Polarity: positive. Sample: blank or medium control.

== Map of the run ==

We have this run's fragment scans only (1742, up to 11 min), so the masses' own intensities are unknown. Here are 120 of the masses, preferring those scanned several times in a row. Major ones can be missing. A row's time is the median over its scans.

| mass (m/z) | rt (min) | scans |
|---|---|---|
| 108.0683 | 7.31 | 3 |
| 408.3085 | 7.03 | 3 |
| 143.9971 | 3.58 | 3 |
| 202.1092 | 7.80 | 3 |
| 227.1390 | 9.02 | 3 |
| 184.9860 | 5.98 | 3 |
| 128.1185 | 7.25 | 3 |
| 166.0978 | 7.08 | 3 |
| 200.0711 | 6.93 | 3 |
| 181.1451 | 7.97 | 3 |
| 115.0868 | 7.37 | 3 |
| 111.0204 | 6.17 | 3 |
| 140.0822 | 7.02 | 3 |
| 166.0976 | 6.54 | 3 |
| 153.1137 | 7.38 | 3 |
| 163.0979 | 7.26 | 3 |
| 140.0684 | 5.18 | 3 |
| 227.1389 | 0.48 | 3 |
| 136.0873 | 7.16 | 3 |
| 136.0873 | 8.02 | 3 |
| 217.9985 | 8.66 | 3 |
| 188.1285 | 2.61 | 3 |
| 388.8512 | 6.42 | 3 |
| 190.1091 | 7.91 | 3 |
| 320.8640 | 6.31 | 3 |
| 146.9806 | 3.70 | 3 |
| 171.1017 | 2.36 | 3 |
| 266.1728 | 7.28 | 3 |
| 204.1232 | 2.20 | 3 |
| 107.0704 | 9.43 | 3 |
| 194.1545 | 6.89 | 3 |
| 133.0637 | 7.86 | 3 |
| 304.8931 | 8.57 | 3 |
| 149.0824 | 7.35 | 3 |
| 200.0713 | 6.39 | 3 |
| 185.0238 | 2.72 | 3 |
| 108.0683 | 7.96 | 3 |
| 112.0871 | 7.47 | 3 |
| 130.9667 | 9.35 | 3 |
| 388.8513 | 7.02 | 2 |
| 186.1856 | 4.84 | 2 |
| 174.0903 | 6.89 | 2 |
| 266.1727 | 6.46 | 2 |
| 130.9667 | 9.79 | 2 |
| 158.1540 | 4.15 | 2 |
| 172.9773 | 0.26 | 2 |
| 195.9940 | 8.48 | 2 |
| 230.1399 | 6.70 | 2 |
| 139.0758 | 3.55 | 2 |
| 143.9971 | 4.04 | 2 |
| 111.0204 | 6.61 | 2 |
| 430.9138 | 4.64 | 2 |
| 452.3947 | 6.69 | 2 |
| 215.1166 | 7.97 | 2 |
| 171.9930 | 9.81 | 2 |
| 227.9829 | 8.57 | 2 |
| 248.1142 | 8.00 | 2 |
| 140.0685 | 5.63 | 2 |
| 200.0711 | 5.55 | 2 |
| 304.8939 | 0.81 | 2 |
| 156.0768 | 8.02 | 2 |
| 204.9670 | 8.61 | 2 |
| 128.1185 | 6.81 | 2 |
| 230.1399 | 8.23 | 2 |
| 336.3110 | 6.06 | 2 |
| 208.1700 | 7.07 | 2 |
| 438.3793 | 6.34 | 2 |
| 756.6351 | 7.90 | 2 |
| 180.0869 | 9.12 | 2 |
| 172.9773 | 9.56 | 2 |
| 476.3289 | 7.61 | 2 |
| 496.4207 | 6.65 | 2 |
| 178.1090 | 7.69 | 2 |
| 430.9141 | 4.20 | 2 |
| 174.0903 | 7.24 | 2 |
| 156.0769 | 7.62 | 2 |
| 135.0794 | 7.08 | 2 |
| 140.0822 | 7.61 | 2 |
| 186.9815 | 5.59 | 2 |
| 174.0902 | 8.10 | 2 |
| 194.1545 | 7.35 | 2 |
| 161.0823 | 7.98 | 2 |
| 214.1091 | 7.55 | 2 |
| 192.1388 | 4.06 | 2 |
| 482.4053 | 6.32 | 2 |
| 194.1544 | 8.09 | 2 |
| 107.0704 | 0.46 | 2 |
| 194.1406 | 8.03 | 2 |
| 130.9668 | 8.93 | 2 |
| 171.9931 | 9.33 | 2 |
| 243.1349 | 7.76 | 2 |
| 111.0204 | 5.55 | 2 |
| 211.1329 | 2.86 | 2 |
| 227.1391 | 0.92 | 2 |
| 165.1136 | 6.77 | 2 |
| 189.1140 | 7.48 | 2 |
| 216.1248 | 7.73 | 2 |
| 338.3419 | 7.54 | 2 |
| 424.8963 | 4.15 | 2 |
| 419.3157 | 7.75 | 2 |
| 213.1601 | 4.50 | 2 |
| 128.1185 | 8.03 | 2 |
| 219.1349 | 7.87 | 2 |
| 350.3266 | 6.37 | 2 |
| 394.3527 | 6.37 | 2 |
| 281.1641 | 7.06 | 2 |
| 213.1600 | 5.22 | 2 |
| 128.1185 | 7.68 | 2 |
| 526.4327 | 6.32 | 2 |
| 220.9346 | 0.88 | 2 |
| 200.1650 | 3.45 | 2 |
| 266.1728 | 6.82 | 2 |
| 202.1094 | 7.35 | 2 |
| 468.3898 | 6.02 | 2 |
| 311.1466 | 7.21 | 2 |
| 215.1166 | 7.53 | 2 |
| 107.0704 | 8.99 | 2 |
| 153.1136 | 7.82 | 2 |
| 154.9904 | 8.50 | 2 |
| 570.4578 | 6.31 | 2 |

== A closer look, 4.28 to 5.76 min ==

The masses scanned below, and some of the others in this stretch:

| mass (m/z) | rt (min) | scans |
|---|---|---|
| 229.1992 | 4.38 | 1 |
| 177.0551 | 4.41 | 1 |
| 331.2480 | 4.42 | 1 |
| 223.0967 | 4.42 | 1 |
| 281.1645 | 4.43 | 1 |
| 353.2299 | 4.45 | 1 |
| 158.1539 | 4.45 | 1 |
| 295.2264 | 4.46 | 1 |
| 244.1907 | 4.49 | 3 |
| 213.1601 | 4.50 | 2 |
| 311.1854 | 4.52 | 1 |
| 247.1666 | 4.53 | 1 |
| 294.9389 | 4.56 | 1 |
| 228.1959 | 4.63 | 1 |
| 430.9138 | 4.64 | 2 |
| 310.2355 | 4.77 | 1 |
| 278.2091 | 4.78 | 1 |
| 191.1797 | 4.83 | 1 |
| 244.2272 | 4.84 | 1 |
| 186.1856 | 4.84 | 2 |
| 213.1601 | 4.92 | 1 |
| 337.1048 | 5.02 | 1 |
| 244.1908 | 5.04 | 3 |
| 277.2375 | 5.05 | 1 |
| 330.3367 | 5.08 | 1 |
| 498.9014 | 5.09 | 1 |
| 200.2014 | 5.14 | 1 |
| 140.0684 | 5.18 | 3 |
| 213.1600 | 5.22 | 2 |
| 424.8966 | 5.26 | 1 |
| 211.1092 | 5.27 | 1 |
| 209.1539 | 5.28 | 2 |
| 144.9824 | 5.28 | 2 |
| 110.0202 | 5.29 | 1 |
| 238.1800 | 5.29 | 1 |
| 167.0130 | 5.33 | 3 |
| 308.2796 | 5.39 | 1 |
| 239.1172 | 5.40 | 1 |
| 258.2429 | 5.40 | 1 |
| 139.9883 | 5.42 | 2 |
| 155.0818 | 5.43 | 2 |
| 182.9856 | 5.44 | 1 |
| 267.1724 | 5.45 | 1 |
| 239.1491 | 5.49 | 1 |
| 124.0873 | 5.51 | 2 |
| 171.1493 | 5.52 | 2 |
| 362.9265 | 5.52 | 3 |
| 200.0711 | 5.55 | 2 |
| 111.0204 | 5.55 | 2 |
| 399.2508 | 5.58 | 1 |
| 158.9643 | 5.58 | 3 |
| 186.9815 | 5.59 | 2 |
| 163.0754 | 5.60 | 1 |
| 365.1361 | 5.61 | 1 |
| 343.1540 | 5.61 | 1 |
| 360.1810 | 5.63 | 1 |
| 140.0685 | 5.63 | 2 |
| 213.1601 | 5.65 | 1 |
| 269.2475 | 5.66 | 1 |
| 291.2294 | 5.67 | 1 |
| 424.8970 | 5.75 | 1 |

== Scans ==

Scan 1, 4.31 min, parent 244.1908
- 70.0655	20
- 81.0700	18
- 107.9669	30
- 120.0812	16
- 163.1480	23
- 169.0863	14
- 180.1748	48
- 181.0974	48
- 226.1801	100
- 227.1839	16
Ion C13H26NO3+, likely [M+H]+ of C13H25NO3; structure open. (p = 0.92). Likely class: Fatty Acyls.
Peak formulas, by exact mass: 70.0655 = C4H8N+ | 81.0700 = C6H9+ | 120.0812 = C8H10N+ | 163.1480 = C12H19+ | 180.1748 = C12H22N+ | 226.1801 = C13H24NO2+
Candidates for C13H25NO3 [M+H]+, with the chance of each: 13-amino-13-oxotridecanoic acid, NC(=O)CCCCCCCCCCCC(=O)O (in silico), p=0.13 | N-Undecanoylglycine, CCCCCCCCCCC(=O)NCC(=O)O, p=0.05 | something else, p=0.82

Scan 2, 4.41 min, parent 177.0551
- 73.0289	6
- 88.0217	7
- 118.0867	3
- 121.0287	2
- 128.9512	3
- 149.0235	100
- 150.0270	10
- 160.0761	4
Ion formula C10H9O3+; adduct and structure open. Possibly formed in the source. (p = 0.96).
Peak formulas, by exact mass: 73.0289 = C3H5O2+ | 149.0235 = C8H5O3+

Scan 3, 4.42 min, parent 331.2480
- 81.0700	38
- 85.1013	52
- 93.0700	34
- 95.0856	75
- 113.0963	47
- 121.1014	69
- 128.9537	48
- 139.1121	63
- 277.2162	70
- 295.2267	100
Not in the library, but it fragments like FA 18:1;O2 offset by +15.9949 = +O. Likely C18H34O5, observed as [M+H]+. The formula is firmer than the structure.
Peak formulas, by exact mass: 81.0700 = C6H9+ | 85.1013 = C6H13+ | 93.0700 = C7H9+ | 95.0856 = C7H11+ | 113.0963 = C7H13O+ | 121.1014 = C9H13+ | 139.1121 = C9H15O+ | 277.2162 = C18H29O2+ | 295.2267 = C18H31O3+

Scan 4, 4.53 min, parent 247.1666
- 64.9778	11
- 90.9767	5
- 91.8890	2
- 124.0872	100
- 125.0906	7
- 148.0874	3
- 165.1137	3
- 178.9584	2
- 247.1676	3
Ion formula C12H19N6+; adduct and structure open. (p = 0.92).
Peak formulas, by exact mass: 124.0872 = C6H10N3+ | 247.1676 = C12H19N6+ (precursor)

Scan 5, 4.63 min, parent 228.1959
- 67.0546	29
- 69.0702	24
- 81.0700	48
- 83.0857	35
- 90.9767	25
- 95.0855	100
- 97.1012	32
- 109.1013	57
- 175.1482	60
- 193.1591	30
Ion formula C13H26NO2+; adduct and structure open. (p = 1.00).
Peak formulas, by exact mass: 67.0546 = C5H7+ | 69.0702 = C5H9+ | 81.0700 = C6H9+ | 83.0857 = C6H11+ | 95.0855 = C7H11+ | 97.1012 = C7H13+ | 109.1013 = C8H13+ | 175.1482 = C13H19+ | 193.1591 = C13H21O+

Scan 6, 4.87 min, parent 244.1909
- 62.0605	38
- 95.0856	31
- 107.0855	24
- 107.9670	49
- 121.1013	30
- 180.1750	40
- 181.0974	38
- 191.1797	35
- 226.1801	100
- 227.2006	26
Ion C13H26NO3+, likely [M+H]+ of C13H25NO3; structure open. (p = 0.89). Likely class: Fatty Acyls.
Peak formulas, by exact mass: 62.0605 = C2H8NO+ | 95.0856 = C7H11+ | 107.0855 = C8H11+ | 121.1013 = C9H13+ | 180.1750 = C12H22N+ | 226.1801 = C13H24NO2+
Candidates for C13H25NO3 [M+H]+, with the chance of each: 13-amino-13-oxotridecanoic acid, NC(=O)CCCCCCCCCCCC(=O)O (in silico), p=0.13 | N-Undecanoylglycine, CCCCCCCCCCC(=O)NCC(=O)O, p=0.05 | something else, p=0.82

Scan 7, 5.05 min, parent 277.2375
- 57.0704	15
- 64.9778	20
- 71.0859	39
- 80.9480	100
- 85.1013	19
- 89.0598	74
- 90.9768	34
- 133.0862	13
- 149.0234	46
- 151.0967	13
Ion formula C15H33O4+; adduct and structure open.

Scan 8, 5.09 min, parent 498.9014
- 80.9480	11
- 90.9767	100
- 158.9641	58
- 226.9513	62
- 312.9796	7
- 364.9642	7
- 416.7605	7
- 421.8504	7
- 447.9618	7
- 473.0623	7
Reads as salt cluster ion. (p = 0.96)

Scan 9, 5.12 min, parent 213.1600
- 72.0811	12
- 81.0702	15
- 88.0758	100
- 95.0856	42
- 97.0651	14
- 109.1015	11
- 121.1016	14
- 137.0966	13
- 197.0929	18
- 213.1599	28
Ion formula probably C11H21N2O2+. (p = 0.53).
Peak formulas, by exact mass: 72.0811 = C4H10N+ | 81.0702 = C6H9+ | 88.0758 = C4H10NO+ | 95.0856 = C7H11+ | 97.0651 = C6H9O+ | 109.1015 = C8H13+ | 121.1016 = C9H13+ | 137.0966 = C9H13O+ | 213.1599 = C11H21N2O2+ (precursor)

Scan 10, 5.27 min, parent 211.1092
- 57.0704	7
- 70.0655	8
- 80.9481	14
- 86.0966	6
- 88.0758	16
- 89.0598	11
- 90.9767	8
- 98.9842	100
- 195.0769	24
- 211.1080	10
Ion C8H20O4P+, likely [M+H]+ of C8H19O4P; structure open. (p = 0.76).
Peak formulas, by exact mass: 57.0704 = C4H9+ | 98.9842 = H4O4P+ | 211.1080 = C8H20O4P+ (precursor)
Candidates for C8H19O4P [M+H]+, with the chance of each: Di-n-butyl phosphate, CCCCOP(=O)(O)OCCCC, p=0.18 | Octyl dihydrogen phosphate, CCCCCCCCOP(=O)(O)O, p=0.10 | 2-Ethylhexyl dihydrogen phosphate, CCCCC(CC)COP(=O)(O)O, p=0.04 | something else, p=0.68

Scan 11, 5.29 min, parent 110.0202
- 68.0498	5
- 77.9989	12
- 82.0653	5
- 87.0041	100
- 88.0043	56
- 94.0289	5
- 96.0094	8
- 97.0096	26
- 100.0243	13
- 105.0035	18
Reads as inorganic or metal-containing ion. (p = 0.91)

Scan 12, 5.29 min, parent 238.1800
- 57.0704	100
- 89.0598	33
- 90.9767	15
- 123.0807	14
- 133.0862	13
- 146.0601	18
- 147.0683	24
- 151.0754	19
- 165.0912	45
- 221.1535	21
Tentatively 2,6-Di-tert-butyl-1,4-benzoquinone, CC(C)(C)C1=CC(=O)C=C(C(C)(C)C)C1=O (C14H20O2, [M+NH4]+). (p = 0.60).
Peak formulas, by exact mass: 57.0704 = C4H9+ | 123.0807 = C8H11O+ | 151.0754 = C9H11O2+ | 165.0912 = C10H13O2+ | 221.1535 = C14H21O2+
Candidates for C14H20O2 [M+NH4]+, with the chance of each: 2,6-Di-tert-butyl-1,4-benzoquinone, CC(C)(C)C1=CC(=O)C=C(C(C)(C)C)C1=O, p=0.60 | CC(C)(C)C1=CC(=O)C(C(C)(C)C)=CC1=O, p=0.12 | something else, p=0.28

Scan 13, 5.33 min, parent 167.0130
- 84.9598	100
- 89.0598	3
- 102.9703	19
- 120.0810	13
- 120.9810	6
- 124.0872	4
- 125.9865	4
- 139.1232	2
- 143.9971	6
Probably not a sample metabolite as such: calcium adduct ion, CaC5H7N2O2+. (p = 0.86)

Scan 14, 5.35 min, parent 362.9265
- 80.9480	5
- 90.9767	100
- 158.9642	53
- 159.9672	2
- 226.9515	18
Reads as salt cluster ion. (p = 0.94)

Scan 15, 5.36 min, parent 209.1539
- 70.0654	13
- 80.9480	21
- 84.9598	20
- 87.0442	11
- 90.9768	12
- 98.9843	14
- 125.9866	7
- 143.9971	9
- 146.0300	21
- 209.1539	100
Low-mass fragments fit 87.0442 C4H7O2+.

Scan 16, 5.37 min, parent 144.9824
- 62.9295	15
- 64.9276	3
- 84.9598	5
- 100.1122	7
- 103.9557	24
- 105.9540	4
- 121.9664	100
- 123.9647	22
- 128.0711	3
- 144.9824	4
Reads as inorganic or metal-containing ion. (p = 0.80)

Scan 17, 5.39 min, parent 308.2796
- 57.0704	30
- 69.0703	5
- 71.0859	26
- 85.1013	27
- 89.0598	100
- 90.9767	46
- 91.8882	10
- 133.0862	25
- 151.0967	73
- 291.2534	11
Ion C16H38NO4+, likely [M+NH4]+ of C16H34O4; structure open. (p = 0.97).
Peak formulas, by exact mass: 57.0704 = C4H9+ | 69.0703 = C5H9+ | 71.0859 = C5H11+ | 85.1013 = C6H13+ | 151.0967 = C6H15O4+ | 291.2534 = C16H35O4+
Candidates for C16H34O4 [M+NH4]+, with the chance of each: 2-[2-(2-decoxyethoxy)ethoxy]ethanol, CCCCCCCCCCOCCOCCOCCO, p=0.49 | 2-[2-[2-(8-methylnonoxy)ethoxy]ethoxy]ethanol, CC(C)CCCCCCCOCCOCCOCCO, p=0.14 | 2-[2-[2-(3-methylnonoxy)ethoxy]ethoxy]ethanol, CCCCCCC(C)CCOCCOCCOCCO, p=0.06 | 2-[2-[2-(7-methylnonoxy)ethoxy]ethoxy]ethanol, CCC(C)CCCCCCOCCOCCOCCO, p=0.04 | something else, p=0.27

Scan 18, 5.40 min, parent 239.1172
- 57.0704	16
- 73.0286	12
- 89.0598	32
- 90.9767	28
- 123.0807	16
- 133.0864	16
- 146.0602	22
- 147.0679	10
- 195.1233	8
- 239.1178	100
Ion formula probably C15H15N2O+. A better scan would help confirm this.

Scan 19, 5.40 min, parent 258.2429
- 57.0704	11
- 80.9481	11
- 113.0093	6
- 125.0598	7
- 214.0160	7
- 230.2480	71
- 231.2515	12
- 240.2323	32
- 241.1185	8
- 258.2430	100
Ion formula C15H32NO2+; adduct and structure open. A better scan would help confirm this. (p = 0.96).
Peak formulas, by exact mass: 57.0704 = C4H9+ | 230.2480 = C14H32NO+ | 240.2323 = C15H30NO+ | 258.2430 = C15H32NO2+ (precursor)

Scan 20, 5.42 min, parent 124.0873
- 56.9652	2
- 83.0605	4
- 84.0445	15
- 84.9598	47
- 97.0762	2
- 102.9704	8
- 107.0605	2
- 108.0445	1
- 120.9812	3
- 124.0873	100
Ion formula probably C6H10N3+. This spectrum alone may not be enough to confirm it.

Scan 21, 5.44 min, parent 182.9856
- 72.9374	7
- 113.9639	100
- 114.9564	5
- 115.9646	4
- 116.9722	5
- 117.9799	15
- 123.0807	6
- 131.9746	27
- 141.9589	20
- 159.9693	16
Reads as inorganic or metal-containing ion. (p = 0.80)

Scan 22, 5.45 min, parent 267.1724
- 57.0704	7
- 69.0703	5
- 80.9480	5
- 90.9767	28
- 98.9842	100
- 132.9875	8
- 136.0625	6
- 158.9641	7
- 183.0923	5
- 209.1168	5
Tentatively Tributyl phosphate, CCCCOP(=O)(OCCCC)OCCCC (C12H27O4P, [M+H]+). (p = 0.59). Likely class: Organic phosphoric acids and derivatives.
Peak formulas, by exact mass: 57.0704 = C4H9+ | 69.0703 = C5H9+ | 98.9842 = H4O4P+
Candidates for C12H27O4P [M+H]+, with the chance of each: Tributyl phosphate, CCCCOP(=O)(OCCCC)OCCCC, p=0.59 | Triisobutyl phosphate, CC(C)COP(=O)(OCC(C)C)OCC(C)C, p=0.06 | something else, p=0.35

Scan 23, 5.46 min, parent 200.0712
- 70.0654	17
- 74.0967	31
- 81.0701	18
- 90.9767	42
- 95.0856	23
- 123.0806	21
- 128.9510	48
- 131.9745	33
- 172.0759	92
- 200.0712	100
Ion formula probably C12H10NO2+. This spectrum alone may not be enough to confirm it.

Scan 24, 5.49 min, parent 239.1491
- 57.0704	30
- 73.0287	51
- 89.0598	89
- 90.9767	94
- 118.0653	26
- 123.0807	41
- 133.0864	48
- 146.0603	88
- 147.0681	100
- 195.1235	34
Ion formula C10H23O6+; adduct and structure open. (p = 0.98).
Peak formulas, by exact mass: 57.0704 = C4H9+ | 73.0287 = C3H5O2+ | 89.0598 = C4H9O2+ | 123.0807 = C8H11O+ | 133.0864 = C6H13O3+ | 195.1235 = C8H19O5+

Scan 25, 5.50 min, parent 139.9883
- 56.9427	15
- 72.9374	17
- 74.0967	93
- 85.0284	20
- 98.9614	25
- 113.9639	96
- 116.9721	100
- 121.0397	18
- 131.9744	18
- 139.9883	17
Reads as inorganic or metal-containing ion. (p = 0.80)

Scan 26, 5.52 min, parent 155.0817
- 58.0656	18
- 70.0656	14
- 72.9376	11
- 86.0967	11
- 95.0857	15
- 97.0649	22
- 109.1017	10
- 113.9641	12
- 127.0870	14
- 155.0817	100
[M+H]+ of C7H10N2O2; probably Cyclo-prolylglycine, O=C1NCC(=O)N2CCCC12 or a near isomer.

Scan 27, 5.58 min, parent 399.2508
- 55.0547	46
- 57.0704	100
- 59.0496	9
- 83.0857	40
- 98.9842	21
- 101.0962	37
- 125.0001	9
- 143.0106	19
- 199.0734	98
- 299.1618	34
[M+H]+ of C18H39O7P: Tri(butoxyethyl)phosphate, CCCCOCCOP(=O)(OCCOCCCC)OCCOCCCC. (p = 0.96). Likely class: Organic phosphoric acids and derivatives.
Peak formulas, by exact mass: 55.0547 = C4H7+ | 57.0704 = C4H9+ from *CCCC | 59.0496 = C3H7O+ | 83.0857 = C6H11+ | 98.9842 = H4O4P+ | 101.0962 = C6H13O+ from *CCOCCCC | 125.0001 = C2H6O4P+ | 143.0106 = C2H8O5P+ | 199.0734 = C6H16O5P+ | 299.1618 = C12H28O6P+ from *OP(=O)(OCCOCCCC)OCCOCCCC
Candidates for C18H39O7P [M+H]+, with the chance of each: Tri(butoxyethyl)phosphate, CCCCOCCOP(=O)(OCCOCCCC)OCCOCCCC, p=0.96 | something else, p=0.04

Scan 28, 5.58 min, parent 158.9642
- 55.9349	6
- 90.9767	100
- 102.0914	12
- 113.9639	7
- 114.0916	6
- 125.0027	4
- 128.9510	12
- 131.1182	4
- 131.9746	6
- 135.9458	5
Reads as salt cluster ion. A better scan would help confirm this. (p = 0.78)

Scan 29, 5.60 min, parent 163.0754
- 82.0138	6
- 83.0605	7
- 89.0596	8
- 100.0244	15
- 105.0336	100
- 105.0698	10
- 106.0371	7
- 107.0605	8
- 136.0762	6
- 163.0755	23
Ion formula C10H11O2+; adduct and structure open. Possibly formed in the source. (p = 0.97).
Peak formulas, by exact mass: 105.0336 = C7H5O+ | 105.0698 = C8H9+ | 163.0755 = C10H11O2+ (precursor)

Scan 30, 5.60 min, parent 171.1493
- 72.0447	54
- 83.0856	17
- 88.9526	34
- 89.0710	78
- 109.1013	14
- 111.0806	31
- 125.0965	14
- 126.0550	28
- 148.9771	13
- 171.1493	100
Ion C9H19N2O+, likely [M+H]+ of C9H18N2O; structure open. (p = 0.83).
Peak formulas, by exact mass: 72.0447 = C3H6NO+ | 83.0856 = C6H11+ | 89.0710 = C3H9N2O+ | 109.1013 = C8H13+ | 111.0806 = C7H11O+ | 125.0965 = C8H13O+ | 171.1493 = C9H19N2O+ (precursor)

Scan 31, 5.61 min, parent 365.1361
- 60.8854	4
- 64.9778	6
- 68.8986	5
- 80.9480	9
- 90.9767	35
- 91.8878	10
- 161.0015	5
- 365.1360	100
Ion formula C20H22NaO5+; adduct and structure open. This ion alone may not settle the call.

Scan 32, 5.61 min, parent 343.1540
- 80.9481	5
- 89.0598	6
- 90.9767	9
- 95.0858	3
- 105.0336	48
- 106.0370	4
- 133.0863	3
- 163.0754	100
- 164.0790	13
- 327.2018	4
Tentatively Di(propylene glycol) dibenzoate, CC(COCC(C)OC(=O)c1ccccc1)OC(=O)c1ccccc1 (C20H22O5, [M+H]+). (p = 0.60).
Peak formulas, by exact mass: 105.0336 = C7H5O+ | 163.0754 = C10H11O2+
Candidates for C20H22O5 [M+H]+, with the chance of each: Di(propylene glycol) dibenzoate, CC(COCC(C)OC(=O)c1ccccc1)OC(=O)c1ccccc1, p=0.60 | 2-(2-benzoyloxypropoxy)propyl benzoate, CC(COC(=O)c1ccccc1)OCC(C)OC(=O)c1ccccc1, p=0.11 | 3-(3-benzoyloxypropoxy)propyl benzoate, O=C(OCCCOCCCOC(=O)c1ccccc1)c1ccccc1, p=0.10 | 2-(1-benzoyloxypropan-2-yloxy)propyl benzoate, CC(COC(=O)c1ccccc1)OC(C)COC(=O)c1ccccc1, p=0.09 | something else, p=0.10

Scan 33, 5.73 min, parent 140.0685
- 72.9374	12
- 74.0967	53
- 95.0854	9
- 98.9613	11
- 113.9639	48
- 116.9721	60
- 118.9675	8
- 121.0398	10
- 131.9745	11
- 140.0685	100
Not annotated.

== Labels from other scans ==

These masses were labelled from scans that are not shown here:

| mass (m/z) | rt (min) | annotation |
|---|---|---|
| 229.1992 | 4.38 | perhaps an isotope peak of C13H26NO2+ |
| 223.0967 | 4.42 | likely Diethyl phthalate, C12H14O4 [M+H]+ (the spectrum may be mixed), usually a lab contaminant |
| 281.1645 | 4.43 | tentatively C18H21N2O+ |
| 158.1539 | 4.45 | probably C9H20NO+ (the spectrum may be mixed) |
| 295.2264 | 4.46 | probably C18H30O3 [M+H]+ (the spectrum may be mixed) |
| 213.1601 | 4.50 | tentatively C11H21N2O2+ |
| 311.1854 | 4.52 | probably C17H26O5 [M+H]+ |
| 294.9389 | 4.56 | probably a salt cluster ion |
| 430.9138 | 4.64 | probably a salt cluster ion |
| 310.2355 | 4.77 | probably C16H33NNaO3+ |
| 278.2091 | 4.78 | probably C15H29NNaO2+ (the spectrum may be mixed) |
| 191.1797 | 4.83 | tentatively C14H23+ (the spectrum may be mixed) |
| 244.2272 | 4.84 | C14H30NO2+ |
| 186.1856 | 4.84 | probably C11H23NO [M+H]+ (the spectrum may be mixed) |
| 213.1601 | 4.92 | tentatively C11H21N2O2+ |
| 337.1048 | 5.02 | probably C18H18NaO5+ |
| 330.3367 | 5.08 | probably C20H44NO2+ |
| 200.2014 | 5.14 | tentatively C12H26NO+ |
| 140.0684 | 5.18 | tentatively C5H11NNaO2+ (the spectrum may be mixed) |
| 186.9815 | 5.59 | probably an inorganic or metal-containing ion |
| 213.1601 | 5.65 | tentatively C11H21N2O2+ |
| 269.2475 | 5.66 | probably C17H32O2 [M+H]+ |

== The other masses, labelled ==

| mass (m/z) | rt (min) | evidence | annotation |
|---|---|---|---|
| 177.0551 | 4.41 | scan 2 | C10H9O3+ |
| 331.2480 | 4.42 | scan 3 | probably C18H34O5 [M+H]+ |
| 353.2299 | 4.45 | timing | probably [M+Na]+ of the molecule that gives 331.2480 (C18H34O5) |
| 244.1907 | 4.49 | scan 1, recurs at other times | probably C13H25NO3 [M+H]+ (perhaps background, or a peak's tail) |
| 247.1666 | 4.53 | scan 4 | C12H19N6+ |
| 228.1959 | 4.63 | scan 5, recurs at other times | C13H26NO2+ (perhaps background, or a peak's tail) |
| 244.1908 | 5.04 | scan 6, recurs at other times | probably C13H25NO3 [M+H]+ (perhaps background, or a peak's tail) |
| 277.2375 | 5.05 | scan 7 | probably C15H33O4+ |
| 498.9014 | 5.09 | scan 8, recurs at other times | probably a salt cluster ion (perhaps background, or a peak's tail) |
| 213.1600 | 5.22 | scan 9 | tentatively C11H21N2O2+ |
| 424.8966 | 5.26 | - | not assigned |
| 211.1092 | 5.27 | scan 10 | probably C8H19O4P [M+H]+ |
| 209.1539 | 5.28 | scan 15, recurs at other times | not assigned (perhaps background, or a peak's tail) |
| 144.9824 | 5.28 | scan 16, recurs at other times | probably an inorganic or metal-containing ion (perhaps background, or a peak's tail) |
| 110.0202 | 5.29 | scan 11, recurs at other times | probably an inorganic or metal-containing ion (perhaps background, or a peak's tail) |
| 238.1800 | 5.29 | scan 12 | tentatively 2,6-Di-tert-butyl-1,4-benzoquinone, C14H20O2 [M+NH4]+, usually a lab contaminant |
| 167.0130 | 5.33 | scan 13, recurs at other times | probably a calcium adduct ion (perhaps background, or a peak's tail) |
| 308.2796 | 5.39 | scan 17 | probably C16H34O4 [M+NH4]+ |
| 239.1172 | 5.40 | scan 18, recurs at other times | tentatively C15H15N2O+ (perhaps background, or a peak's tail) |
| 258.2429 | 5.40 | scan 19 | probably C15H32NO2+ |
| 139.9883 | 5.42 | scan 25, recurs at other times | probably an inorganic or metal-containing ion (perhaps background, or a peak's tail) |
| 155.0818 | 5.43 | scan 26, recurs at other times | likely Cyclo-prolylglycine or an isomer, C7H10N2O2 [M+H]+ (perhaps background, or a peak's tail) |
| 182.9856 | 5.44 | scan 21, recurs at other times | probably an inorganic or metal-containing ion (perhaps background, or a peak's tail) |
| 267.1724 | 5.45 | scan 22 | tentatively Tributyl phosphate, C12H27O4P [M+H]+, usually a lab contaminant |
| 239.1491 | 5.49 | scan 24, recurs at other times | C10H23O6+ (perhaps background, or a peak's tail) |
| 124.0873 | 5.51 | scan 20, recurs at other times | tentatively C6H10N3+ (perhaps background, or a peak's tail) |
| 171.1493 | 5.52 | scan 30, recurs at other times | probably C9H18N2O [M+H]+ (perhaps background, or a peak's tail) |
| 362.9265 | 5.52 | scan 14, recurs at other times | probably a salt cluster ion (perhaps background, or a peak's tail) |
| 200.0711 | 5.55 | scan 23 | tentatively C12H10NO2+ |
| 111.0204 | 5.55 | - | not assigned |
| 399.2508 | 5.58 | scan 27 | Tri(butoxyethyl)phosphate, C18H39O7P [M+H]+, usually a lab contaminant |
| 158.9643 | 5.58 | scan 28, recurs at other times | probably a salt cluster ion (perhaps background, or a peak's tail) |
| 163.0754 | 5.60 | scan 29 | C10H11O2+ |
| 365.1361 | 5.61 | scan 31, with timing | probably [M+Na]+ of the molecule that gives 343.1540 (tentatively Di(propylene glycol) dibenzoate), usually a lab contaminant |
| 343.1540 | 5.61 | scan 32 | tentatively Di(propylene glycol) dibenzoate, C20H22O5 [M+H]+, usually a lab contaminant |
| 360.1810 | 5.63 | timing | probably [M+NH4]+ of the molecule that gives 343.1540 (tentatively Di(propylene glycol) dibenzoate), usually a lab contaminant |
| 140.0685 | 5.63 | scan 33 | not assigned |
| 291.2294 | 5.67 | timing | probably [M+Na]+ of the molecule that gives 269.2475 (C17H32O2) |
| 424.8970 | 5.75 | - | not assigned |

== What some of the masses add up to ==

- At 4.42 min, 2 masses probably come from one molecule, C18H34O5: 331.2480 [M+H]+ and 353.2299 [M+Na]+.
- At 5.61 min, 3 masses probably come from one molecule, tentatively Di(propylene glycol) dibenzoate (C20H22O5), usually a lab contaminant: 343.1540 [M+H]+, 365.1361 [M+Na]+ and 360.1810 [M+NH4]+.
- At 5.66 min, 2 masses probably come from one molecule, C17H32O2: 269.2475 [M+H]+ and 291.2294 [M+Na]+.